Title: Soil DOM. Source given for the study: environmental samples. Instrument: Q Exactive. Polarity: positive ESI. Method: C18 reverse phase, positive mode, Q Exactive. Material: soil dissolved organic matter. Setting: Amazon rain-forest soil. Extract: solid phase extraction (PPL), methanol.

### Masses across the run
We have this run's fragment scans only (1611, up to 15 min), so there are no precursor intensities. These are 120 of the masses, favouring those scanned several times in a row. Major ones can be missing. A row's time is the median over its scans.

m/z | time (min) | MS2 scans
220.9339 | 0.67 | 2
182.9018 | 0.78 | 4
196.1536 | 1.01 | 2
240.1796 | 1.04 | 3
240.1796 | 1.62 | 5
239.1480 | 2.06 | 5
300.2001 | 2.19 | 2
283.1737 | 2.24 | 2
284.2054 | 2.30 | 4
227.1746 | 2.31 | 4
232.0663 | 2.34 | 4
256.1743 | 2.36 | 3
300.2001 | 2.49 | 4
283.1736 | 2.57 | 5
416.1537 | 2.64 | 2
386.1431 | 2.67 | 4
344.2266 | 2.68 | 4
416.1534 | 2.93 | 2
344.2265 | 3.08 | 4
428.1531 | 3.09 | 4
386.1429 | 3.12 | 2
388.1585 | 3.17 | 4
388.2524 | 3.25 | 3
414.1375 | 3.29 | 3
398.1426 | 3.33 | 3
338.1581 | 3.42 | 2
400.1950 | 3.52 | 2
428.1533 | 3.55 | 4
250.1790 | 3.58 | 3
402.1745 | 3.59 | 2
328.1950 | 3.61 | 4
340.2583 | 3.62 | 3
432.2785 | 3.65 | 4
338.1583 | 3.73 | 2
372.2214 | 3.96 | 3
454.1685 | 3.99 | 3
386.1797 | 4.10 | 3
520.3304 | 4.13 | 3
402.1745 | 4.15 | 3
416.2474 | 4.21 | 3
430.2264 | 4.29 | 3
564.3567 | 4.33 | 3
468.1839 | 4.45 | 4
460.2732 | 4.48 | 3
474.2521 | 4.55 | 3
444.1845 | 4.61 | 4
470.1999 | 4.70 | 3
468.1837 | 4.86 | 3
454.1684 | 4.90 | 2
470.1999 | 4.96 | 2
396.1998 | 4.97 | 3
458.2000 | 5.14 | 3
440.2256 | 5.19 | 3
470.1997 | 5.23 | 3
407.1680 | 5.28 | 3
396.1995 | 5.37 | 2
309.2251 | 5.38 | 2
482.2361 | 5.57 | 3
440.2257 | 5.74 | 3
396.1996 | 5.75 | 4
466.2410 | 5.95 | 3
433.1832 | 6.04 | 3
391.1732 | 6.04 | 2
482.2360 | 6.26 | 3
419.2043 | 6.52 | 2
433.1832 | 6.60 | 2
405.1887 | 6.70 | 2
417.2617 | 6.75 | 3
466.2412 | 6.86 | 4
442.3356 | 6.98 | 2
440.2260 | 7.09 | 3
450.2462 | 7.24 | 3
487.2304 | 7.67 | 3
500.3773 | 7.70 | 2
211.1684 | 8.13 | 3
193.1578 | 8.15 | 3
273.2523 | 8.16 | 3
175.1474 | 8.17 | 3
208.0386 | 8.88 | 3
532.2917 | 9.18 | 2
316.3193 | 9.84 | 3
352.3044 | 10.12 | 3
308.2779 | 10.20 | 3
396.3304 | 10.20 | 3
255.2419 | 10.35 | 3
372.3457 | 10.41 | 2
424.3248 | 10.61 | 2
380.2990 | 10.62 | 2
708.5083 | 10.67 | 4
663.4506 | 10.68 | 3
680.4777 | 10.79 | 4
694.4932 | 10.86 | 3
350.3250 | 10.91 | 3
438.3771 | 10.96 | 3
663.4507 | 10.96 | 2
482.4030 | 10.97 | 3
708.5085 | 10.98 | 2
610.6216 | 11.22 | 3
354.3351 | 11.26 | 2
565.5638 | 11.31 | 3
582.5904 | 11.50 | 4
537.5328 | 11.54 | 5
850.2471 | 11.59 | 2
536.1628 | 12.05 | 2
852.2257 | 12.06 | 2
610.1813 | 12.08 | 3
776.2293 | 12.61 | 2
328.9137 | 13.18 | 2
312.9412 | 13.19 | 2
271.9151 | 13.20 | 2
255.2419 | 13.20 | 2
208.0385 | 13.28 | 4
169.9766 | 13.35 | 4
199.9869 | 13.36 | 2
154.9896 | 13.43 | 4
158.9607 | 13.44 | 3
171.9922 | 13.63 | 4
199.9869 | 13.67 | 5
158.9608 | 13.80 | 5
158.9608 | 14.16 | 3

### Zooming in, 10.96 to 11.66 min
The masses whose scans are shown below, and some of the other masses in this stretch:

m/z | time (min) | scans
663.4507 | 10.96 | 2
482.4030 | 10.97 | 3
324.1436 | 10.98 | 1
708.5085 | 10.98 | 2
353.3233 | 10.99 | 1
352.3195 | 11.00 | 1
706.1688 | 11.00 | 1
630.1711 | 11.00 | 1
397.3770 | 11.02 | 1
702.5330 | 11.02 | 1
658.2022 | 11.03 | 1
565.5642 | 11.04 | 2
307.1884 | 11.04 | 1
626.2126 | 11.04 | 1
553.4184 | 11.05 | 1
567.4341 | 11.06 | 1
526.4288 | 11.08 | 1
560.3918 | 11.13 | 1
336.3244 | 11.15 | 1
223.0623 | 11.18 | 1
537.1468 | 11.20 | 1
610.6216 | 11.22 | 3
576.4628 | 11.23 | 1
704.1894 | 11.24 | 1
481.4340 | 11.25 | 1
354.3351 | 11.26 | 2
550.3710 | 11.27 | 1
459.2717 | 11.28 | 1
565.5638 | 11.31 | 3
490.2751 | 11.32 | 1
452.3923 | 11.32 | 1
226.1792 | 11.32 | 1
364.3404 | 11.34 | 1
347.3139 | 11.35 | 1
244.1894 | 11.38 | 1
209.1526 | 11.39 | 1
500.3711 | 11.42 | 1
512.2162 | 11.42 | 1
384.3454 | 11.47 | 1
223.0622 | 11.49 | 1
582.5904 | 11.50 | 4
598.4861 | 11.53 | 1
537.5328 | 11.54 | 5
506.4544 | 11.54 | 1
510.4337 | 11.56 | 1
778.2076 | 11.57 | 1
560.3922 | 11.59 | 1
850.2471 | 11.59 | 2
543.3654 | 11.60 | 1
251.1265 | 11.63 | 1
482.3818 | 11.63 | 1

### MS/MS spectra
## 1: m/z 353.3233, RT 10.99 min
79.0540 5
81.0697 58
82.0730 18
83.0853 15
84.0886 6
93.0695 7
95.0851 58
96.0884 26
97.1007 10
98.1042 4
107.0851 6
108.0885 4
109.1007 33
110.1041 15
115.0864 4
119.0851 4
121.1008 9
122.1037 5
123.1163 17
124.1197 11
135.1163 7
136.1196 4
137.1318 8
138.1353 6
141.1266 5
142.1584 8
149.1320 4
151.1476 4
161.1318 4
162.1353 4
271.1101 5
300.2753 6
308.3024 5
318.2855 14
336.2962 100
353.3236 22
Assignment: Composition C22H42NO2+; not identified further. The selected precursor is its M+1 isotope peak.

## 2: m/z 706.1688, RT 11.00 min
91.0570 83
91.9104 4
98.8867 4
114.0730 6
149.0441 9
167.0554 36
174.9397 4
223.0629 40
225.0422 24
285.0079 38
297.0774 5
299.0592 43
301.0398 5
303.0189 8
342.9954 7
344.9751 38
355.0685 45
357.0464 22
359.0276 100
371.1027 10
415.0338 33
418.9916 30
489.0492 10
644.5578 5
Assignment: Likely siloxane background ion.

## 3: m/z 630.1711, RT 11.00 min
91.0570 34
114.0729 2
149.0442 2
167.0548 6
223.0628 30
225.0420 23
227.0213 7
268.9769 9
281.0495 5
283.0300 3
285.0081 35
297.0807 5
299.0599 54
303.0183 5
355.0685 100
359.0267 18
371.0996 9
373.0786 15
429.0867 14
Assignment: Likely siloxane background ion.

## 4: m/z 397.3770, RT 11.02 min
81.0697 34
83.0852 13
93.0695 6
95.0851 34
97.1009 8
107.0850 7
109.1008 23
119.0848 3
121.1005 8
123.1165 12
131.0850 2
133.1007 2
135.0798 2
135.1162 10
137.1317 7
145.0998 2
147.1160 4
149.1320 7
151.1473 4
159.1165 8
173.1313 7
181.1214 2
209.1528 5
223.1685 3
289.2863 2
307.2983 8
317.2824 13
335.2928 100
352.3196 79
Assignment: Neutral losses: C2H7N to 352.3196. Fragments with one fitting formula: 173.1313 C13H17+, 159.1165 C12H15+, 149.1320 C11H17+, 137.1317 C10H17+, 135.1162 C10H15+, 123.1165 C9H15+, 121.1005 C9H13+, 109.1008 C8H13+, 107.0850 C8H11+, 97.1009 C7H13+, 95.0851 C7H11+, 93.0695 C7H9+, 83.0852 C6H11+, 81.0697 C6H9+. Tentative formulas, best first: C24H49N2O2+ 0.35. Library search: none.

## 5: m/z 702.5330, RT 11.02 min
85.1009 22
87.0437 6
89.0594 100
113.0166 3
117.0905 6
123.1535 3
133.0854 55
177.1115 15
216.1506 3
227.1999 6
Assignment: Likely formula C35H72O12 ([M+NH4]+, ion C35H76NO12+).
Possible structures for C35H72O12 [M+NH4]+ (probability):
- CCCCCCCCCCCCCOCCOCCOCCOCCOCCOCCOCCOCCOCCOCCOCCO (47%)
- CC(C)CCCCCCCCCCOCCOCCOCCOCCOCCOCCOCCOCCOCCOCCOCCO (4%)
- not listed (49%)
Peak formulas, by exact mass:
- 227.1999: C14H27O2+
- 177.1115: C8H17O4+
- 133.0854: C6H13O3+
- 117.0905: C6H13O2+
- 89.0594: C4H9O2+
- 87.0437: C4H7O2+
- 85.1009: C6H13+

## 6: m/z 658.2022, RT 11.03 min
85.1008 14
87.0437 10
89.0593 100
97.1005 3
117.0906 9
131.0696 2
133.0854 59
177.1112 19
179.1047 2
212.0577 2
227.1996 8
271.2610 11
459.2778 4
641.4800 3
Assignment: Likely siloxane background ion. A better scan would help confirm this.

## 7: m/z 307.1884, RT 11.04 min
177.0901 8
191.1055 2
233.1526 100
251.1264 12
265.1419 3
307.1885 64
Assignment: Best ion formula, uncertain: C18H27O4+.
Possible structures for C18H26O4 [M+H]+ (probability):
- methyl 3-(3,5-ditert-butyl-4-hydroxyphenyl)-3-oxopropanoate, COC(=O)CC(=O)c1cc(C(C)(C)C)c(O)c(C(C)(C)C)c1 (10%)
- not listed (90%)
Peak formulas, by exact mass:
- 307.1885: C18H27O4+ (precursor)
- 251.1264: C14H19O4+ (loss of C4H8)
- 233.1526: C15H21O2+ (loss of C3H6O2)
- 177.0901: C11H13O2+

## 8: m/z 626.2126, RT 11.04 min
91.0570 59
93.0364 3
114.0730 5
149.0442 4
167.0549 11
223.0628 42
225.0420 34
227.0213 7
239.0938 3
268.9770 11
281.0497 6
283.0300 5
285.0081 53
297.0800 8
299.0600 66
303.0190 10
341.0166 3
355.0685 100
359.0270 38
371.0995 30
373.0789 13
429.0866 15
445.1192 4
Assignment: Likely siloxane background ion.

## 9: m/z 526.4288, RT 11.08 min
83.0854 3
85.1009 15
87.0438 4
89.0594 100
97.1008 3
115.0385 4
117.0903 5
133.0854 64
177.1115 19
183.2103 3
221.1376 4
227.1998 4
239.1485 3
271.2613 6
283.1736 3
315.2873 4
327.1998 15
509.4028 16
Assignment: Likely formula C27H56O8 ([M+NH4]+, ion C27H60NO8+).
Possible structures for C27H56O8 [M+NH4]+ (probability):
- CCCCCCCCCCCCCOCCOCCOCCOCCOCCOCCOCCO (19%)
- CCCCCCCCCCCC(C)OCCOCCOCCOCCOCCOCCOCCO (in silico) (10%)
- not listed (71%)
Peak formulas, by exact mass:
- 509.4028: C27H57O8+ (loss of NH3)
- 327.1998: C14H31O8+
- 271.2613: C17H35O2+
- 227.1998: C14H27O2+
- 117.0903: C6H13O2+
- 87.0438: C4H7O2+
- 85.1009: C6H13+

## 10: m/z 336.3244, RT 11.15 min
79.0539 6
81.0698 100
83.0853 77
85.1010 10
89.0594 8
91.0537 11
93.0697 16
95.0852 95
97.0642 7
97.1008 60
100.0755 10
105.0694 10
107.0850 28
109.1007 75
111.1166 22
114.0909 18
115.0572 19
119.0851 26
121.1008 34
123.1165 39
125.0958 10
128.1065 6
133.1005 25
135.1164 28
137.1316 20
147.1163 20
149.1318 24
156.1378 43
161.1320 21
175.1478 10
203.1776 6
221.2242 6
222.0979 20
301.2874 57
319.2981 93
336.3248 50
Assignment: Composition C22H42NO+; not identified further.
Peak formulas, by exact mass:
- 336.3248: C22H42NO+ (precursor)
- 319.2981: C22H39O+ (loss of NH3)
- 301.2874: C22H37+ (loss of H2O + NH3)
- 175.1478: C13H19+
- 161.1320: C12H17+
- 156.1378: C9H18NO+
- 149.1318: C11H17+
- 147.1163: C11H15+
- 137.1316: C10H17+
- 135.1164: C10H15+
- 133.1005: C10H13+
- 128.1065: C7H14NO+
- 125.0958: C8H13O+
- 123.1165: C9H15+
- 121.1008: C9H13+
- 119.0851: C9H11+
- 114.0909: C6H12NO+
- 111.1166: C8H15+
- 109.1007: C8H13+
- 107.0850: C8H11+
- 105.0694: C8H9+
- 100.0755: C5H10NO+
- 97.1008: C7H13+
- 97.0642: C6H9O+
- 95.0852: C7H11+
- 93.0697: C7H9+
- 91.0537: C7H7+
- 85.1010: C6H13+
- 83.0853: C6H11+
- 81.0698: C6H9+
- 79.0539: C6H7+

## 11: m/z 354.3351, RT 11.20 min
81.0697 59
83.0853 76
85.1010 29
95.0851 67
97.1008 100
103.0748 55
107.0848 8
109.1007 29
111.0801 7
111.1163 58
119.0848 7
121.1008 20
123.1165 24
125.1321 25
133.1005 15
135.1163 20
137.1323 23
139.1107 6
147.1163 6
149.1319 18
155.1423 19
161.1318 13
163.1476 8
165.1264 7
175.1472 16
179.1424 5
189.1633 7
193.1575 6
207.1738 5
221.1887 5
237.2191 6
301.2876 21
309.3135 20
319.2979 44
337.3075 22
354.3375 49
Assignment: Composition C22H44NO2+; not identified further.
Peak formulas, by exact mass:
- 354.3375: C22H44NO2+ (precursor)
- 337.3075: C22H41O2+ (loss of NH3)
- 319.2979: C22H39O+ (loss of H2O + NH3)
- 309.3135: C21H41O+ (loss of CH3NO)
- 301.2876: C22H37+ (loss of 2 H2O + NH3)
- 193.1575: C13H21O+
- 189.1633: C14H21+
- 179.1424: C12H19O+
- 175.1472: C13H19+
- 165.1264: C11H17O+
- 163.1476: C12H19+
- 161.1318: C12H17+
- 155.1423: C10H19O+
- 149.1319: C11H17+
- 147.1163: C11H15+
- 139.1107: C9H15O+
- 137.1323: C10H17+
- 135.1163: C10H15+
- 133.1005: C10H13+
- 125.1321: C9H17+
- 123.1165: C9H15+
- 121.1008: C9H13+
- 119.0848: C9H11+
- 111.1163: C8H15+
- 111.0801: C7H11O+
- 109.1007: C8H13+
- 107.0848: C8H11+
- 103.0748: C5H11O2+
- 97.1008: C7H13+
- 95.0851: C7H11+
- 85.1010: C6H13+
- 83.0853: C6H11+
- 81.0697: C6H9+

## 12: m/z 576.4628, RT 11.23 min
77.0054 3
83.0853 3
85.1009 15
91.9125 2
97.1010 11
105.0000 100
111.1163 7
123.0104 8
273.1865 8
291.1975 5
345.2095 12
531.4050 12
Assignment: Composition C32H66NO5S+; not identified further. Class: Carboxylic acids and derivatives.
Peak formulas, by exact mass:
- 531.4050: C30H59O5S+ (loss of C2H7N)
- 291.1975: C15H31O3S+
- 273.1865: C15H29O2S+
- 123.0104: C3H7O3S+
- 111.1163: C8H15+
- 105.0000: C3H5O2S+
- 97.1010: C7H13+
- 85.1009: C6H13+

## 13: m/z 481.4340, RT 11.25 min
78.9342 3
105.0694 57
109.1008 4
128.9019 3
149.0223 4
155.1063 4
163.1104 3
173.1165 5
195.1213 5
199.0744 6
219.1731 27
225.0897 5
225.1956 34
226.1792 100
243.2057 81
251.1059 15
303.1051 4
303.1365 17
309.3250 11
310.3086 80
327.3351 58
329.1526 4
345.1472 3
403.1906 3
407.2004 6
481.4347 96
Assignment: Likely formula C29H56N2O3 ([M+H]+, ion C29H57N2O3+).
Peak formulas, by exact mass:
- 481.4347: C29H57N2O3+ (precursor)
- 327.3351: C20H43N2O+
- 310.3086: C20H40NO+
- 309.3250: C20H41N2+
- 243.2057: C13H27N2O2+
- 226.1792: C13H24NO2+
- 225.1956: C13H25N2O+
- 219.1731: C15H23O+
- 173.1165: C9H17O3+
- 105.0694: C8H9+

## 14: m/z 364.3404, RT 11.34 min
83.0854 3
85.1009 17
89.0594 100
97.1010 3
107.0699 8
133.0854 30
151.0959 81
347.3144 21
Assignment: [M+NH4]+ of C20H42O4; a weak lead is 2-[2-(2-tetradecoxyethoxy)ethoxy]ethanol, CCCCCCCCCCCCCCOCCOCCOCCO or something close to it. Class: Organooxygen compounds.
Peak formulas, by exact mass:
- 347.3144: C20H43O4+ (loss of NH3)
- 151.0959: C6H15O4+
- 107.0699: C4H11O3+
- 85.1009: C6H13+

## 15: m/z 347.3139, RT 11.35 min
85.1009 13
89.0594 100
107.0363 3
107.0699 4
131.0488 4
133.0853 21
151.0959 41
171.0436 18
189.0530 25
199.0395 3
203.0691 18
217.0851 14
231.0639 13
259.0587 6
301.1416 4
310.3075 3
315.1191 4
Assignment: Appears at about the same time as scan 14, and the two masses fit one molecule, C20H42O4, as [M+NH4]+ there and [M+H]+ here. That would make the ion C20H43O4+.
Possible structures for C20H42O4 [M+H]+ (probability):
- 2-[2-(2-tetradecoxyethoxy)ethoxy]ethanol, CCCCCCCCCCCCCCOCCOCCOCCO (46%)
- 2-[2-(2-tetradecan-2-yloxyethoxy)ethoxy]ethanol, CCCCCCCCCCCCC(C)OCCOCCOCCO (3%)
- 2-[2-(2-tetradecan-7-yloxyethoxy)ethoxy]ethanol, CCCCCCCC(CCCCCC)OCCOCCOCCO (3%)
- not listed (48%)
Peak formulas, by exact mass:
- 151.0959: C6H15O4+
- 107.0699: C4H11O3+
- 85.1009: C6H13+

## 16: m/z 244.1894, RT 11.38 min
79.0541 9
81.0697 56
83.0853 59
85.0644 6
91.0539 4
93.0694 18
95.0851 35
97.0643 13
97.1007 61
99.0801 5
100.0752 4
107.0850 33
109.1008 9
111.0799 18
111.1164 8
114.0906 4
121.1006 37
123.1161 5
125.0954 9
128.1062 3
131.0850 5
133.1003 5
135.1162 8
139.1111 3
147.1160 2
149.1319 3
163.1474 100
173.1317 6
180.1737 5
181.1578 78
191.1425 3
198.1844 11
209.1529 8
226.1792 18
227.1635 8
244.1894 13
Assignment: Composition C13H26NO3+; not identified further.
Peak formulas, by exact mass:
- 244.1894: C13H26NO3+ (precursor)
- 227.1635: C13H23O3+ (loss of NH3)
- 226.1792: C13H24NO2+ (loss of H2O)
- 209.1529: C13H21O2+ (loss of H2O + NH3)
- 198.1844: C12H24NO+ (loss of CH2O2)
- 181.1578: C12H21O+ (loss of CH5NO2)
- 180.1737: C12H22N+ (loss of CH2O2 + H2O)
- 173.1317: C13H17+
- 163.1474: C12H19+
- 135.1162: C10H15+
- 133.1003: C10H13+
- 131.0850: C10H11+
- 125.0954: C8H13O+
- 123.1161: C9H15+
- 121.1006: C9H13+
- 114.0906: C6H12NO+
- 111.1164: C8H15+
- 111.0799: C7H11O+
- 109.1008: C8H13+
- 107.0850: C8H11+
- 100.0752: C5H10NO+
- 99.0801: C6H11O+
- 97.1007: C7H13+
- 97.0643: C6H9O+
- 95.0851: C7H11+
- 93.0694: C7H9+
- 91.0539: C7H7+
- 85.0644: C5H9O+
- 83.0853: C6H11+
- 81.0697: C6H9+
- 79.0541: C6H7+

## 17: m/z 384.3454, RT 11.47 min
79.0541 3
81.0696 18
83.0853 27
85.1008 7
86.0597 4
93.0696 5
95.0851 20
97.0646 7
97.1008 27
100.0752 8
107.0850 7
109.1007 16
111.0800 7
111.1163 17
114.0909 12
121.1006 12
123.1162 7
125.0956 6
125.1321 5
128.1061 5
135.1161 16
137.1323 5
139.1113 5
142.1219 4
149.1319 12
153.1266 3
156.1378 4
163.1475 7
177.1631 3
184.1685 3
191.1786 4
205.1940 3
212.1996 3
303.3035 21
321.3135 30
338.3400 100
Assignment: Likely formula C23H45NO3 ([M+H]+, ion C23H46NO3+).
Possible structures for C23H45NO3 [M+H]+ (probability):
- 23-amino-23-oxotricosanoic acid, NC(=O)CCCCCCCCCCCCCCCCCCCCCC(=O)O (14%)
- not listed (86%)
Peak formulas, by exact mass:
- 338.3400: C22H44NO+ (loss of CH2O2)
- 321.3135: C22H41O+ (loss of CH5NO2)
- 303.3035: C22H39+
- 163.1475: C12H19+
- 149.1319: C11H17+
- 139.1113: C9H15O+
- 137.1323: C10H17+
- 135.1161: C10H15+
- 128.1061: C7H14NO+
- 125.1321: C9H17+
- 125.0956: C8H13O+
- 123.1162: C9H15+
- 121.1006: C9H13+
- 114.0909: C6H12NO+
- 111.1163: C8H15+
- 111.0800: C7H11O+
- 109.1007: C8H13+
- 107.0850: C8H11+
- 100.0752: C5H10NO+
- 97.1008: C7H13+
- 97.0646: C6H9O+
- 95.0851: C7H11+
- 93.0696: C7H9+
- 85.1008: C6H13+
- 83.0853: C6H11+
- 81.0696: C6H9+

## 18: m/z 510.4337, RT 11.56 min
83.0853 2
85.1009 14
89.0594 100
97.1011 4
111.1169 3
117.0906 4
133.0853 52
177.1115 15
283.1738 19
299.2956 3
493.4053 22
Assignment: Likely formula C27H56O7 ([M+NH4]+, ion C27H60NO7+). Class: Organooxygen compounds.
Possible structures for C27H56O7 [M+NH4]+ (probability):
- CCCCCCCCCCCCCCCOCCOCCOCCOCCOCCOCCO (50%)
- not listed (50%)
Peak formulas, by exact mass:
- 283.1738: C12H27O7+
- 85.1009: C6H13+

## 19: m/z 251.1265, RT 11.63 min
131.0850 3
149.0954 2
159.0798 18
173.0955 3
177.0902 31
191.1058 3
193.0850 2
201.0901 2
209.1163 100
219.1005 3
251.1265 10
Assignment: Composition C14H19O4+; not identified further.
Peak formulas, by exact mass:
- 251.1265: C14H19O4+ (precursor)
- 209.1163: C12H17O3+ (loss of C2H2O)
- 177.0902: C11H13O2+ (loss of C3H6O2)
- 159.0798: C11H11O+ (loss of C3H8O3)

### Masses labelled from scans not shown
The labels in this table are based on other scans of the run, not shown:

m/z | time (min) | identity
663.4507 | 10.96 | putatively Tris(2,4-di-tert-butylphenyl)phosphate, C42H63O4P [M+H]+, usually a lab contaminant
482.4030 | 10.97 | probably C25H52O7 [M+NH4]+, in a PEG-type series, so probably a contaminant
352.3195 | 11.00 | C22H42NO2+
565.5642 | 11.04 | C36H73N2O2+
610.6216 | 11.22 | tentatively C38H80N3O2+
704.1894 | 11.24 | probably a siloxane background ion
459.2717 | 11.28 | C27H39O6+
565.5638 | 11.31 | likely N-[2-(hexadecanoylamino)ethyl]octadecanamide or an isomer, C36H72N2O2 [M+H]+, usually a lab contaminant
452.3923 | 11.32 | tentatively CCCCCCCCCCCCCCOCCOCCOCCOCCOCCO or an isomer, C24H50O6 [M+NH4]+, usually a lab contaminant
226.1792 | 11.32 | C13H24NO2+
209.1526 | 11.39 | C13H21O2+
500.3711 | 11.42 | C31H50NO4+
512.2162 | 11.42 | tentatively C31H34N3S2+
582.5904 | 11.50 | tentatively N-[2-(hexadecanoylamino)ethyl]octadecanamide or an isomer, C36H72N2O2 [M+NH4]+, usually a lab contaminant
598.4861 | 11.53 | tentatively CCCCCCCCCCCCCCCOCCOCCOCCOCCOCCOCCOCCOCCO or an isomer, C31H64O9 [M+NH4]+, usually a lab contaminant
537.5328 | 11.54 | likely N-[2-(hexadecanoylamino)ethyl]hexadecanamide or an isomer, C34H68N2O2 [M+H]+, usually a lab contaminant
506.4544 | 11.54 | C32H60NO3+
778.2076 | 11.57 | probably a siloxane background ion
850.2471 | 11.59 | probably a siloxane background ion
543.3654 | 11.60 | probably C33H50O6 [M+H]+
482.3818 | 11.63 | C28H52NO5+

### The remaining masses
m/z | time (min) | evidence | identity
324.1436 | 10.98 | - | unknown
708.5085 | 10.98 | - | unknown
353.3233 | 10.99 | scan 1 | perhaps an isotope peak of C22H42NO2+
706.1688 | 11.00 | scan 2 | probably a siloxane background ion
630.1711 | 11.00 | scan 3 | probably a siloxane background ion
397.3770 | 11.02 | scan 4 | unknown
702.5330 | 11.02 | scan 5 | probably C35H72O12 [M+NH4]+
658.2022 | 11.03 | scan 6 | probably a siloxane background ion
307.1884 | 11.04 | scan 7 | tentatively C18H27O4+
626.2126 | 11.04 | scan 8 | probably a siloxane background ion
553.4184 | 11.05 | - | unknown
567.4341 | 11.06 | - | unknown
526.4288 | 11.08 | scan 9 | probably C27H56O8 [M+NH4]+, in a PEG-type series, so probably a contaminant
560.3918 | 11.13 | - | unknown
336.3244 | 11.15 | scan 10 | C22H42NO+
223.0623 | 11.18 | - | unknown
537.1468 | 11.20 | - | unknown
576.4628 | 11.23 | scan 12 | C32H66NO5S+
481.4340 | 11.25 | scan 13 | probably C29H56N2O3 [M+H]+
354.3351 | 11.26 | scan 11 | C22H44NO2+
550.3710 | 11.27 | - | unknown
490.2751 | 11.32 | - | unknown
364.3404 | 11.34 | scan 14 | tentatively 2-[2-(2-tetradecoxyethoxy)ethoxy]ethanol or an isomer, C20H42O4 [M+NH4]+, usually a lab contaminant
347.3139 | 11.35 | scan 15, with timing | probably [M+H]+ of the molecule that gives 364.3404 (tentatively 2-[2-(2-tetradecoxyethoxy)ethoxy]ethanol or an isomer), usually a lab contaminant
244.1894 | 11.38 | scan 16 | C13H26NO3+
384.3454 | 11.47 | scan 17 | probably C23H45NO3 [M+H]+
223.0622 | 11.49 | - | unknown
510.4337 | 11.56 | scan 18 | probably C27H56O7 [M+NH4]+
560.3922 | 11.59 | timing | probably [M+NH4]+ of the molecule that gives 543.3654 (C33H50O6)
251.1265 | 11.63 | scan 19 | C14H19O4+

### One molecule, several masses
- At 11.34 min, 2 masses probably come from one molecule, tentatively 2-[2-(2-tetradecoxyethoxy)ethoxy]ethanol or an isomer (C20H42O4), usually a lab contaminant: 364.3404 [M+NH4]+ and 347.3139 [M+H]+.
- At 11.60 min, 2 masses probably come from one molecule, C33H50O6: 543.3654 [M+H]+ and 560.3922 [M+NH4]+.